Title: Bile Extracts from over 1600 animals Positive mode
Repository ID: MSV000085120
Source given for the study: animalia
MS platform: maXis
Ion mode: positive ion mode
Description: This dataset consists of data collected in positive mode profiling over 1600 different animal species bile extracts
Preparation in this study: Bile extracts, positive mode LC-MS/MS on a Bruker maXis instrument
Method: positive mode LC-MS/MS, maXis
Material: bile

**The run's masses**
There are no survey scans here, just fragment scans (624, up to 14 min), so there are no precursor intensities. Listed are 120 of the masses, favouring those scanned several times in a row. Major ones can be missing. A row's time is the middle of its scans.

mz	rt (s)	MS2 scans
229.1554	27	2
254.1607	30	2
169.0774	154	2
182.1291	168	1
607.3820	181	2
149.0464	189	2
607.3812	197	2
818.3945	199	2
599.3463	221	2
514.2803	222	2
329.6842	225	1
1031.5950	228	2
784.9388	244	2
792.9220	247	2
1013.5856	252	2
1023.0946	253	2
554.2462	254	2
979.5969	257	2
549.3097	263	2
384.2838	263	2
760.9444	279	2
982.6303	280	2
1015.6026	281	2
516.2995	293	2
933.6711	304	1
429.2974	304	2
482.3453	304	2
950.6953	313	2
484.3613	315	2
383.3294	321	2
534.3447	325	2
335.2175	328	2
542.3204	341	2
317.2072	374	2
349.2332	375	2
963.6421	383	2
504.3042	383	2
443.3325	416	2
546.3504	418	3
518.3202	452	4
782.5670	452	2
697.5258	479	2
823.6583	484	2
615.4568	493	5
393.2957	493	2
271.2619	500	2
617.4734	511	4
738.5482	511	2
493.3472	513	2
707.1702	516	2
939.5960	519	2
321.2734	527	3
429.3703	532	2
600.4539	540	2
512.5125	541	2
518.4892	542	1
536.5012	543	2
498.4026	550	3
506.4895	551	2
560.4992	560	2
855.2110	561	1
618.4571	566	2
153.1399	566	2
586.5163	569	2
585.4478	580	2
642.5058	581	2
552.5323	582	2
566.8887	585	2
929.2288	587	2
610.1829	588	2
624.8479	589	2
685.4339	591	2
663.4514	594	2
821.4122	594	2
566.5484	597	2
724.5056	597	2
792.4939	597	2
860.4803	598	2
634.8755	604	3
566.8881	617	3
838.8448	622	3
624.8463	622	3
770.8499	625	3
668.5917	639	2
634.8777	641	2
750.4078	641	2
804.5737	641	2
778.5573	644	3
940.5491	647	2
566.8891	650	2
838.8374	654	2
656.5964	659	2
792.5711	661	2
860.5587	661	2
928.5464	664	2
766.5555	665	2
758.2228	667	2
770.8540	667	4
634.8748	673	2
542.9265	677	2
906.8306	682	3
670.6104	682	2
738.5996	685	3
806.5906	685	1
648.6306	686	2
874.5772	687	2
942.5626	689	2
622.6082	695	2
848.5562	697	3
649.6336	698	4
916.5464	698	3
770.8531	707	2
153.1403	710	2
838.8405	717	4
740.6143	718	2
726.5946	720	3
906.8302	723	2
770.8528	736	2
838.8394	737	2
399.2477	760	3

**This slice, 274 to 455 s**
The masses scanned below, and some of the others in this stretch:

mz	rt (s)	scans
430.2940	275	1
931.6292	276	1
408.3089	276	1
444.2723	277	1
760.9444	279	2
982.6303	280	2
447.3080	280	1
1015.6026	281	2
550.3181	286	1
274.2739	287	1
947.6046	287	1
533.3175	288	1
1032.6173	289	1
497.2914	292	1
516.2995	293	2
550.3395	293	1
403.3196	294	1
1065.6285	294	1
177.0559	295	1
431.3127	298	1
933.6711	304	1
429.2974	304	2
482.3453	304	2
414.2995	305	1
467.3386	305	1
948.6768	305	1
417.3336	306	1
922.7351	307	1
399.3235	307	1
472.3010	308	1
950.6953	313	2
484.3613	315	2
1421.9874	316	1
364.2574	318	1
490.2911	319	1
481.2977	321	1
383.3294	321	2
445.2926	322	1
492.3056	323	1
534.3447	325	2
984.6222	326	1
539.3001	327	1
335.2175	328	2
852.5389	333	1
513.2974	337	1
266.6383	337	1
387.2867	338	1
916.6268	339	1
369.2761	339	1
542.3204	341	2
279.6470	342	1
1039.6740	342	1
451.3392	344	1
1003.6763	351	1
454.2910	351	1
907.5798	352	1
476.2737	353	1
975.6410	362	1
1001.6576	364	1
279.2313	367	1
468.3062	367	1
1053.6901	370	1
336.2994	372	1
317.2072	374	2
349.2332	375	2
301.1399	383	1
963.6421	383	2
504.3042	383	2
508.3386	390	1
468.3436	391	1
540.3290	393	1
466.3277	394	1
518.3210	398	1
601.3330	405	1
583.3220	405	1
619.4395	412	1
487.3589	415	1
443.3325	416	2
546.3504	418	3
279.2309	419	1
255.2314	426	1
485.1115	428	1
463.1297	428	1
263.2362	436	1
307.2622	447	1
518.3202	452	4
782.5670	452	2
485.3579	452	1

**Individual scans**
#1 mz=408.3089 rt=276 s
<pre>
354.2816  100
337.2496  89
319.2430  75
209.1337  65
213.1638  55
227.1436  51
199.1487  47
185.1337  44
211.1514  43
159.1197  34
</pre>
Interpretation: Likely formula C24H41NO4 ([M+H]+, ion C24H42NO4+).

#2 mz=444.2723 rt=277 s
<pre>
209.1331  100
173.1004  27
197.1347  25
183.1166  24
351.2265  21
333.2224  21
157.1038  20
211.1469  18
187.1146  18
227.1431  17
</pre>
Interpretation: Tentative composition C26H38NO5+.

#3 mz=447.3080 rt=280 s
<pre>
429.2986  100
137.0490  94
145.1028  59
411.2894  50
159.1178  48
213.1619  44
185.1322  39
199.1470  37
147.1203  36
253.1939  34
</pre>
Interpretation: Ion formula C27H43O5+; adduct and structure open.

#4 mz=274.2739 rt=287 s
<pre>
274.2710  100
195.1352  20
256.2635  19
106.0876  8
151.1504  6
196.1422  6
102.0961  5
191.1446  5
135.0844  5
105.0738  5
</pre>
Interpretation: Neutral losses: H2O to 256.2635. Low-mass fragments fit 106.0876 C4H12NO2+.

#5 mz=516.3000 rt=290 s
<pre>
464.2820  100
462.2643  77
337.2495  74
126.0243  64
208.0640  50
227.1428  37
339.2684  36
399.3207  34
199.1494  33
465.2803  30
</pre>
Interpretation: Ion formula C26H46NO7S+; adduct and structure open.
Peak formulas, by exact mass:
  199.1494: C15H19+
  208.0640: C7H14NO4S+
  227.1428: C16H19O+
  339.2684: C24H35O+

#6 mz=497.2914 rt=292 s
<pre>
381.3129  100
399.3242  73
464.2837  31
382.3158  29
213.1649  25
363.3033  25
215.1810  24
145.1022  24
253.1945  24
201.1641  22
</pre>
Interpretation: Ion formula C27H45O6S+; adduct and structure open.
Peak formulas, by exact mass:
  145.1022: C11H13+
  201.1641: C15H21+
  213.1649: C16H21+
  215.1810: C16H23+
  253.1945: C19H25+
  399.3242: C27H43O2+ (loss of H2O4S)

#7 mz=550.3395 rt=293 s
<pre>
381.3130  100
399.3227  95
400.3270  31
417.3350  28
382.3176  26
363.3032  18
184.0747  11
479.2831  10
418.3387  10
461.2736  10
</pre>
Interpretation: Ion formula C27H52NO8S+; adduct and structure open.

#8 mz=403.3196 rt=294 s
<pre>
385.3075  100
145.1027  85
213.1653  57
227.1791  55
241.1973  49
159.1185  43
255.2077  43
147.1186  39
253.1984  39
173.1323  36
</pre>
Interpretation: [M+H-2H2O]+ of C26H46O5; probably CC(CCC(O)CCO)C1CCC2C3C(O)CC4CC(O)CCC4(C)C3CC(O)C12C or a near isomer. Some main peaks are unassigned, so the spectrum may be mixed.

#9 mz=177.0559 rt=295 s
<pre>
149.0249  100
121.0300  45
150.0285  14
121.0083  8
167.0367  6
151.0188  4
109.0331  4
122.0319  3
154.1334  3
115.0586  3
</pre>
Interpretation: Tentative composition C7H13O3S+. Possibly formed in the source. Some main peaks are unassigned, so the spectrum may be mixed.

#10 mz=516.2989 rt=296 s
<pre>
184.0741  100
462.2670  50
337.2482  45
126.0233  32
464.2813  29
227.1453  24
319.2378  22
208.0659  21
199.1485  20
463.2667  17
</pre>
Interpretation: Formula C26H45NO7S ([M+H]+), rings plus double bonds: 5. No structure assigned.
Peak formulas, by exact mass:
  126.0233: C2H8NO3S+
  199.1485: C15H19+
  227.1453: C13H23OS+
  462.2670: C26H40NO4S+ (loss of 3 H2O)

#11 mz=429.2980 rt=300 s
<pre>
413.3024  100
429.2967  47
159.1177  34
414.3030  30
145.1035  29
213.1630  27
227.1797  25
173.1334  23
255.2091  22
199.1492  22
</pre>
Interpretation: Ion formula C27H41O4+; adduct and structure open.
Peak formulas, by exact mass:
  159.1177: C12H15+
  173.1334: C13H17+
  199.1492: C15H19+
  213.1630: C16H21+
  227.1797: C17H23+
  255.2091: C19H27+
  429.2967: precursor

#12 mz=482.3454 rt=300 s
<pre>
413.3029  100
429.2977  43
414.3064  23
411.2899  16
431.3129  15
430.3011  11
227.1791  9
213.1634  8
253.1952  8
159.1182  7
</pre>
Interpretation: Tentative composition C27H48NO6+.

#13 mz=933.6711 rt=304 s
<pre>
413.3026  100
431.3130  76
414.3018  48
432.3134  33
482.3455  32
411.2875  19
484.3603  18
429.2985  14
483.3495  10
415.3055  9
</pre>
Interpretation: Tentatively CC(CCC(O)C(C)C(=O)O)C1CCC2C3C(O)CC4CC(O)CCC4(C)C3CC(O)C12C or a related isomer (C27H46O6, [2M+H]+). This ion alone may not settle the call.
Peak formulas, by exact mass:
  411.2875: C27H39O3+
  413.3026: C27H41O3+
  429.2985: C27H41O4+
  431.3130: C27H43O4+

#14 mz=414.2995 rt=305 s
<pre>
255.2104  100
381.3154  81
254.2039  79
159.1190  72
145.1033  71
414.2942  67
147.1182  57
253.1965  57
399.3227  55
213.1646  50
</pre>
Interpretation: Low-mass fragments fit 147.1182 C11H15+.

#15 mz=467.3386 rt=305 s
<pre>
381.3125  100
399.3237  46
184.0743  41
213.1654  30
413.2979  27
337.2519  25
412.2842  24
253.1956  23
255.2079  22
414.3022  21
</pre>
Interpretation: Not annotated.

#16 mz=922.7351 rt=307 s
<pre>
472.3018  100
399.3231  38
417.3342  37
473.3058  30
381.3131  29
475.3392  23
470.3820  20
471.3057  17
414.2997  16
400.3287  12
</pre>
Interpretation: Tentative composition C54H100NO10+. This ion alone may not settle the call.
Peak formulas, by exact mass:
  381.3131: C27H41O+
  399.3231: C27H43O2+
  414.2997: C26H40NO3+
  417.3342: C27H45O3+
  471.3057: C36H39+

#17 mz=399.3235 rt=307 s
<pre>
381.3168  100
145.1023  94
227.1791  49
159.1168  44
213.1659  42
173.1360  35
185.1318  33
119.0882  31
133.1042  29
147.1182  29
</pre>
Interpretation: Ion formula C27H43O2+; adduct and structure open. This scan alone may not settle the call.

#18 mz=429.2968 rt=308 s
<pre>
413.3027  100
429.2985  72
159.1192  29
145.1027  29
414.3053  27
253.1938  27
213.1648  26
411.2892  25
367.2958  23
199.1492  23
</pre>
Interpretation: Level 3: related to the [M+H-2H2O]+ ion of Varanic acid, CC(CCC(O)C(C)C(=O)O)C1CCC2C3C(O)CC4CC(O)CCC4(C)C3CC(O)C12C, with -H2 (-2.0157 Da). Ion formula C27H41O4+. Treat the relationship as a lead only.
Peak formulas, by exact mass:
  199.1492: C15H19+
  213.1648: C16H21+
  253.1938: C19H25+
  411.2892: C27H39O3+ (loss of H2O)
  429.2985: precursor

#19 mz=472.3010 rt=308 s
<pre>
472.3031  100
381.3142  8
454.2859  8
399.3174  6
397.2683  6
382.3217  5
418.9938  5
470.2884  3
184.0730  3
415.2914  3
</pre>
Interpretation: Neutral losses: C2H5NO2 to 397.2683.

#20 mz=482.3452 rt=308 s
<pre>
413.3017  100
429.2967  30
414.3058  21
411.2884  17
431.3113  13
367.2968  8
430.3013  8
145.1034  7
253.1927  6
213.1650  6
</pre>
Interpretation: Tentative composition C27H48NO6+.

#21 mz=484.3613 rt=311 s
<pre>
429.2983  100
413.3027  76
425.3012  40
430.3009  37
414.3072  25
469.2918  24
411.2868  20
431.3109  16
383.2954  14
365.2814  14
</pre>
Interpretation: Ion formula C27H50NO6+; adduct and structure open. Some main peaks are unassigned, so the spectrum may be mixed.

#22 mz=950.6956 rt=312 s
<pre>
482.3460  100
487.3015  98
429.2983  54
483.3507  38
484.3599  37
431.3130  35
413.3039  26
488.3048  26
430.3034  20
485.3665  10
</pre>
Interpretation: Tentatively CC(CCCC(CO)C(=O)O)C1CCC2C3C(O)CC4CC(O)CCC4(C)C3CC(O)C12C or a related isomer (C27H46O6, [2M+NH4]+). This ion alone may not settle the call.
Peak formulas, by exact mass:
  413.3039: C27H41O3+
  429.2983: C27H41O4+
  431.3130: C27H43O4+
  487.3015: C36H39O+

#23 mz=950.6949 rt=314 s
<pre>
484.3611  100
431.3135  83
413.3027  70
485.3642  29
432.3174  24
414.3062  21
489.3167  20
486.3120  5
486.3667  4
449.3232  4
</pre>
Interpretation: Tentatively CC(CCCC(CO)C(=O)O)C1CCC2C3C(O)CC4CC(O)CCC4(C)C3CC(O)C12C or a related isomer (C27H46O6, [2M+NH4]+). This ion alone may not settle the call.
Peak formulas, by exact mass:
  413.3027: C27H41O3+
  431.3135: C27H43O4+
  489.3167: C36H41O+

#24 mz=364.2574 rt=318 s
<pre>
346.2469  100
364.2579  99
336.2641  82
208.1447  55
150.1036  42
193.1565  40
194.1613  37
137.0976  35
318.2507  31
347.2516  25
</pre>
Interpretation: Best formula C20H33N3O3 as [M+H]+; not identified further.
Peak formulas, by exact mass:
  150.1036: C8H12N3+
  208.1447: C11H18N3O+
  336.2641: C19H34N3O2+ (loss of CO)
  346.2469: C20H32N3O2+ (loss of H2O)
  364.2579: precursor

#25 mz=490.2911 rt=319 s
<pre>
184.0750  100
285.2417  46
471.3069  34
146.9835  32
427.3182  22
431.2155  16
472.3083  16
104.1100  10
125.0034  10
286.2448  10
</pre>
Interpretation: Tentative composition C22H46NNaO7P+. This scan alone may not settle the call.
Peak formulas, by exact mass:
  146.9835: C4H4O4P+
  184.0750: C12H10NO+
  285.2417: C17H33O3+
  431.2155: C19H37NaO7P+ (loss of C3H9N)

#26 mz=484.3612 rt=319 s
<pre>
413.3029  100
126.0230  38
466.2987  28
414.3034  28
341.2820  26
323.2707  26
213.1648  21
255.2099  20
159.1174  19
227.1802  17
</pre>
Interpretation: Elutes with scan 22, and the two masses fit one molecule, C27H46O6, as [2M+NH4]+ there and [M+NH4]+ here. So this ion is probably C27H50NO6+.
Structure candidates for C27H46O6 [M+NH4]+, most likely first:
  CC(CCC(O)C(C)C(=O)O)C1CCC2C3C(O)CC4CC(O)CCC4(C)C3CC(O)C12C (0.14)
  other (0.86)
Peak formulas, by exact mass:
  159.1174: C12H15+
  213.1648: C16H21+
  227.1802: C17H23+
  255.2099: C19H27+
  341.2820: C24H37O+
  413.3029: C27H41O3+

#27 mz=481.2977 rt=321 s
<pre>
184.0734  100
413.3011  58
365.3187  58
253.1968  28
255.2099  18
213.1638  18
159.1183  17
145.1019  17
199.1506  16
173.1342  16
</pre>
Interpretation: Low-mass fragments fit 145.1019 C11H13+.

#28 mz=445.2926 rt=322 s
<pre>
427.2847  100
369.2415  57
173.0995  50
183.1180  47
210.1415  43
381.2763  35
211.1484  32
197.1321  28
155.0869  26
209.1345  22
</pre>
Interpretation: Ion formula C27H41O5+; adduct and structure open.
Peak formulas, by exact mass:
  155.0869: C12H11+
  183.1180: C14H15+
  197.1321: C15H17+
  211.1484: C16H19+
  369.2415: C24H33O3+ (loss of C3H8O2)
  381.2763: C26H37O2+ (loss of CH2O2 + H2O)
  427.2847: C27H39O4+ (loss of H2O)

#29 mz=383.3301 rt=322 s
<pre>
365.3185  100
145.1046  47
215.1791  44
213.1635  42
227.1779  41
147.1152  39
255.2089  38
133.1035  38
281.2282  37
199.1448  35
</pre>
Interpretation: Ion formula C27H43O+; adduct and structure open. Some main peaks are unassigned, so the spectrum may be mixed.

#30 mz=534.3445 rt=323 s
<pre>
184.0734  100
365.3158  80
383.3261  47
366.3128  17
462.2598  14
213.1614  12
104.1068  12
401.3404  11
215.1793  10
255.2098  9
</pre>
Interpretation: Low-mass fragments fit 104.1068 C5H14NO+.

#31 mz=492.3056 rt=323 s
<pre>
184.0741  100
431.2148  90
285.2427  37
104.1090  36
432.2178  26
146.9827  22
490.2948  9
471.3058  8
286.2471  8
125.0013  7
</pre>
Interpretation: A weak lead: LPC 16:2, C24H46NO7P, [M+H]+. Some main peaks are unassigned, so the spectrum may be mixed.

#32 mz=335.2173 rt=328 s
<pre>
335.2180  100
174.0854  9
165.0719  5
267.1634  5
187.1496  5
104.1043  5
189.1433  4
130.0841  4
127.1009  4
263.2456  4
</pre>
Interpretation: Ion formula C18H32NaO4+; adduct and structure open. This ion alone may not settle the call.

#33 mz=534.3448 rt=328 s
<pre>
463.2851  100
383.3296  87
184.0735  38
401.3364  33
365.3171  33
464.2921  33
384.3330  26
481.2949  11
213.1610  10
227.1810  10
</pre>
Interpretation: Not annotated.

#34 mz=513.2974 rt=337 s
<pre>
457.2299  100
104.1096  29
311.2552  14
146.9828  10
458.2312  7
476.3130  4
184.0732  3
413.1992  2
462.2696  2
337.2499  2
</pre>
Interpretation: Tentative composition C25H46NaO9+. This scan alone may not settle the call. Some main peaks are unassigned, so the spectrum may be mixed.

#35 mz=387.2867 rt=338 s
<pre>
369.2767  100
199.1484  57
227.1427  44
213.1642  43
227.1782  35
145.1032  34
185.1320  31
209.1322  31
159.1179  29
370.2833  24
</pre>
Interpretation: Cholic Acid, Methyl Ester, COC(=O)CCC(C)C1CCC2C3C(O)CC4CC(O)CCC4(C)C3CC(O)C12C; C25H42O5, [M+H-2H2O]+. No standard was run.
Structure candidates for C25H42O5 [M+H-2H2O]+, most likely first:
  Cholic Acid, Methyl Ester, COC(=O)CCC(C)C1CCC2C3C(O)CC4CC(O)CCC4(C)C3CC(O)C12C (0.91)
  other (0.09)
Peak formulas, by exact mass:
  159.1179: C12H15+
  185.1320: C14H17+
  199.1484: C15H19+
  209.1322: C16H17+
  213.1642: C16H21+
  227.1427: C16H19O+
  227.1782: C17H23+
  369.2767: C25H37O2+ (loss of H2O)

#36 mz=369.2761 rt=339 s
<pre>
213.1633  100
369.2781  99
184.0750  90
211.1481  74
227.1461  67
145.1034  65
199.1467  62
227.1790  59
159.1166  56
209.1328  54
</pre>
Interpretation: Low-mass fragments fit 159.1166 C12H15+.

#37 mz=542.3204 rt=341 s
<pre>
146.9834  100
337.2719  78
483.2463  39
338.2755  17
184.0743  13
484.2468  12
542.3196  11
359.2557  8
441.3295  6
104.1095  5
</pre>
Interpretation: Likely formula C26H50NO7P ([M+Na]+, ion C26H50NNaO7P+).
Peak formulas, by exact mass:
  146.9834: C4H4O4P+
  483.2463: C23H41NaO7P+ (loss of C3H9N)
  542.3196: precursor

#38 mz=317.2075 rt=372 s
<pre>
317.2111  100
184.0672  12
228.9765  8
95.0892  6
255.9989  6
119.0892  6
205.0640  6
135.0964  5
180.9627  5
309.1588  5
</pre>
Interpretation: Tentative composition C20H29O3+. This scan alone may not settle the call.

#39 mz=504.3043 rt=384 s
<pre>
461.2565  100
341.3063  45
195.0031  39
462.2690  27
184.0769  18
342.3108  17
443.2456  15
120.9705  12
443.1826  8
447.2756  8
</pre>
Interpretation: Ion formula C23H48NNaO7P+; adduct and structure open.
Peak formulas, by exact mass:
  184.0769: C12H10NO+
  195.0031: C3H9NaO6P+
  341.3063: C21H41O3+

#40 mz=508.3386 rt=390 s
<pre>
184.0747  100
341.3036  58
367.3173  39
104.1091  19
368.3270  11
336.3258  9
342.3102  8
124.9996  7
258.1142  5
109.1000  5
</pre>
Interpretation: Ion formula C25H51NO7P+; adduct and structure open. Likely class: Glycerophospholipids.
Peak formulas, by exact mass:
  109.1000: C8H13+
  124.9996: C2H6O4P+
  336.3258: C22H42NO+
  341.3036: C21H41O3+

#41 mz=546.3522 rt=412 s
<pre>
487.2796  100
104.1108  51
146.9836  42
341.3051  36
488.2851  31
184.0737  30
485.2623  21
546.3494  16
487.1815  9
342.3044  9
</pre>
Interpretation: A weak lead: LPC 18:0, C26H54NO7P, [M+Na]+.
Peak formulas, by exact mass:
  146.9836: C4H4O4P+
  341.3051: C21H41O3+
  487.2796: C23H45NaO7P+ (loss of C3H9N)
  546.3494: precursor

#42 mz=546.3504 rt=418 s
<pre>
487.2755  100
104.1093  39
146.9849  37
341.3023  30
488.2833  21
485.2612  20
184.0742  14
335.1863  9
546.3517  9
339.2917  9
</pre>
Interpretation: Ion formula C26H54NNaO7P+; adduct and structure open. This scan alone may not settle the call.

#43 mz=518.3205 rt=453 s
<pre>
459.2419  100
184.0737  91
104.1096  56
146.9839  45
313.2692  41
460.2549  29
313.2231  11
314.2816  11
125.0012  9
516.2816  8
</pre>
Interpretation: Ion formula C24H50NNaO7P+; adduct and structure open.

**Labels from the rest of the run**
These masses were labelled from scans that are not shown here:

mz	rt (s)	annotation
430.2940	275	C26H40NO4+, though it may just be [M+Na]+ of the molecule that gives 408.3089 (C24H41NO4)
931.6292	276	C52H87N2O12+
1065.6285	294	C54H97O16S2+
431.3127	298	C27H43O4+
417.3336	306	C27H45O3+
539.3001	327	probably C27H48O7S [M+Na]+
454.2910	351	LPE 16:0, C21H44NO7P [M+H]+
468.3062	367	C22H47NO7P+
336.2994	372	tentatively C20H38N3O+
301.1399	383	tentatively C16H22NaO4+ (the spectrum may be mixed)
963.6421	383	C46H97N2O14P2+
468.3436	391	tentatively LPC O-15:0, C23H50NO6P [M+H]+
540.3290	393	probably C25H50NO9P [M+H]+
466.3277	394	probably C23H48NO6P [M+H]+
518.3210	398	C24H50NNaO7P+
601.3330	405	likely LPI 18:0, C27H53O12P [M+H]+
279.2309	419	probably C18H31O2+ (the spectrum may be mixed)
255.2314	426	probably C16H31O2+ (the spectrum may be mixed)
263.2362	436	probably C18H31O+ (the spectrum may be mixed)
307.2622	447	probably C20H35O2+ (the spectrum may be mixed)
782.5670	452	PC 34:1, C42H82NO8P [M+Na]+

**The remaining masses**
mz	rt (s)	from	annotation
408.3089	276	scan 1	probably C24H41NO4 [M+H]+
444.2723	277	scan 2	tentatively C26H38NO5+
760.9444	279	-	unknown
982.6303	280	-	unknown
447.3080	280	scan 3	probably C27H43O5+
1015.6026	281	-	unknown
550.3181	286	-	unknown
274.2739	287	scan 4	unknown
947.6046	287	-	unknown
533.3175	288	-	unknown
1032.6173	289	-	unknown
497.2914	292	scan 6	C27H45O6S+
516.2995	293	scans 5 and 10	probably C26H45NO7S [M+H]+
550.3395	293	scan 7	probably C27H52NO8S+
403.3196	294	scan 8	likely CC(CCC(O)CCO)C1CCC2C3C(O)CC4CC(O)CCC4(C)C3CC(O)C12C or an isomer, C26H46O5 [M+H-2H2O]+ (the spectrum may be mixed)
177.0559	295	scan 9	tentatively C7H13O3S+ (the spectrum may be mixed)
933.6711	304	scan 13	tentatively CC(CCC(O)C(C)C(=O)O)C1CCC2C3C(O)CC4CC(O)CCC4(C)C3CC(O)C12C or an isomer, C27H46O6 [2M+H]+
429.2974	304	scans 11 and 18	C27H41O4+
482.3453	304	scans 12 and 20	tentatively C27H48NO6+
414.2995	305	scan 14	unknown
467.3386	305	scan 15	unknown
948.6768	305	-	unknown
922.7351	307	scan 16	tentatively C54H100NO10+
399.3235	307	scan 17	probably C27H43O2+
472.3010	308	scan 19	unknown
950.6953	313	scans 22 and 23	tentatively CC(CCCC(CO)C(=O)O)C1CCC2C3C(O)CC4CC(O)CCC4(C)C3CC(O)C12C or an isomer, C27H46O6 [2M+NH4]+
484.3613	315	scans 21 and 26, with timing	probably [M+NH4]+ of the molecule that gives 950.6953 (C27H46O6)
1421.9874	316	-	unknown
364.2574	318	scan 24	probably C20H33N3O3 [M+H]+
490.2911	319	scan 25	tentatively C22H46NNaO7P+
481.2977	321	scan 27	unknown
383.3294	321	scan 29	probably C27H43O+ (the spectrum may be mixed)
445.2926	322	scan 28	C27H41O5+
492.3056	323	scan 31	tentatively LPC 16:2, C24H46NO7P [M+H]+ (the spectrum may be mixed)
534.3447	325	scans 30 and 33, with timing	probably [M+NH4]+ of the molecule that gives 539.3001 (C27H48O7S)
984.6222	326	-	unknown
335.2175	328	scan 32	probably C18H32NaO4+
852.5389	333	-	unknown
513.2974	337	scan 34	tentatively C25H46NaO9+ (the spectrum may be mixed)
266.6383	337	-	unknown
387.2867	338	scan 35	Cholic Acid, Methyl Ester, C25H42O5 [M+H-2H2O]+
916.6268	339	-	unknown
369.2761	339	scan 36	unknown
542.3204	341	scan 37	probably C26H50NO7P [M+Na]+
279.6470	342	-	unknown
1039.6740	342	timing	probably [2M+H]+ of the molecule that gives 542.3204 (C26H50NO7P)
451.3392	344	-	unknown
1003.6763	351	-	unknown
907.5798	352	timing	probably [2M+H]+ of the molecule that gives 454.2910 (LPE 16:0)
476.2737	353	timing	probably [M+Na]+ of the molecule that gives 454.2910 (LPE 16:0)
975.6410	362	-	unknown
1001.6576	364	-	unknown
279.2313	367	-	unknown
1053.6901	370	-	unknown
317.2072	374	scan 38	tentatively C20H29O3+
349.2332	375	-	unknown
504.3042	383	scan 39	C23H48NNaO7P+
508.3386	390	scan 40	C25H51NO7P+
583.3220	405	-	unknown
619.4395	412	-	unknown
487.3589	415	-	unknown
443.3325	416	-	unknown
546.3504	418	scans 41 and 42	tentatively LPC 18:0, C26H54NO7P [M+Na]+
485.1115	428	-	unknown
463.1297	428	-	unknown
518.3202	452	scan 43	probably C24H50NNaO7P+
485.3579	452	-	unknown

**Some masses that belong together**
- At 313 s, 2 masses probably come from one molecule, tentatively CC(CCCC(CO)C(=O)O)C1CCC2C3C(O)CC4CC(O)CCC4(C)C3CC(O)C12C or an isomer (C27H46O6): 950.6953 [2M+NH4]+ and 484.3613 [M+NH4]+.
- At 327 s, 2 masses probably come from one molecule, C27H48O7S: 539.3001 [M+Na]+ and 534.3447 [M+NH4]+.
- At 341 s, 2 masses probably come from one molecule, C26H50NO7P: 542.3204 [M+Na]+ and 1039.6740 [2M+H]+.
- At 351 s, 3 masses probably come from one molecule, LPE 16:0 (C21H44NO7P): 454.2910 [M+H]+, 476.2737 [M+Na]+ and 907.5798 [2M+H]+.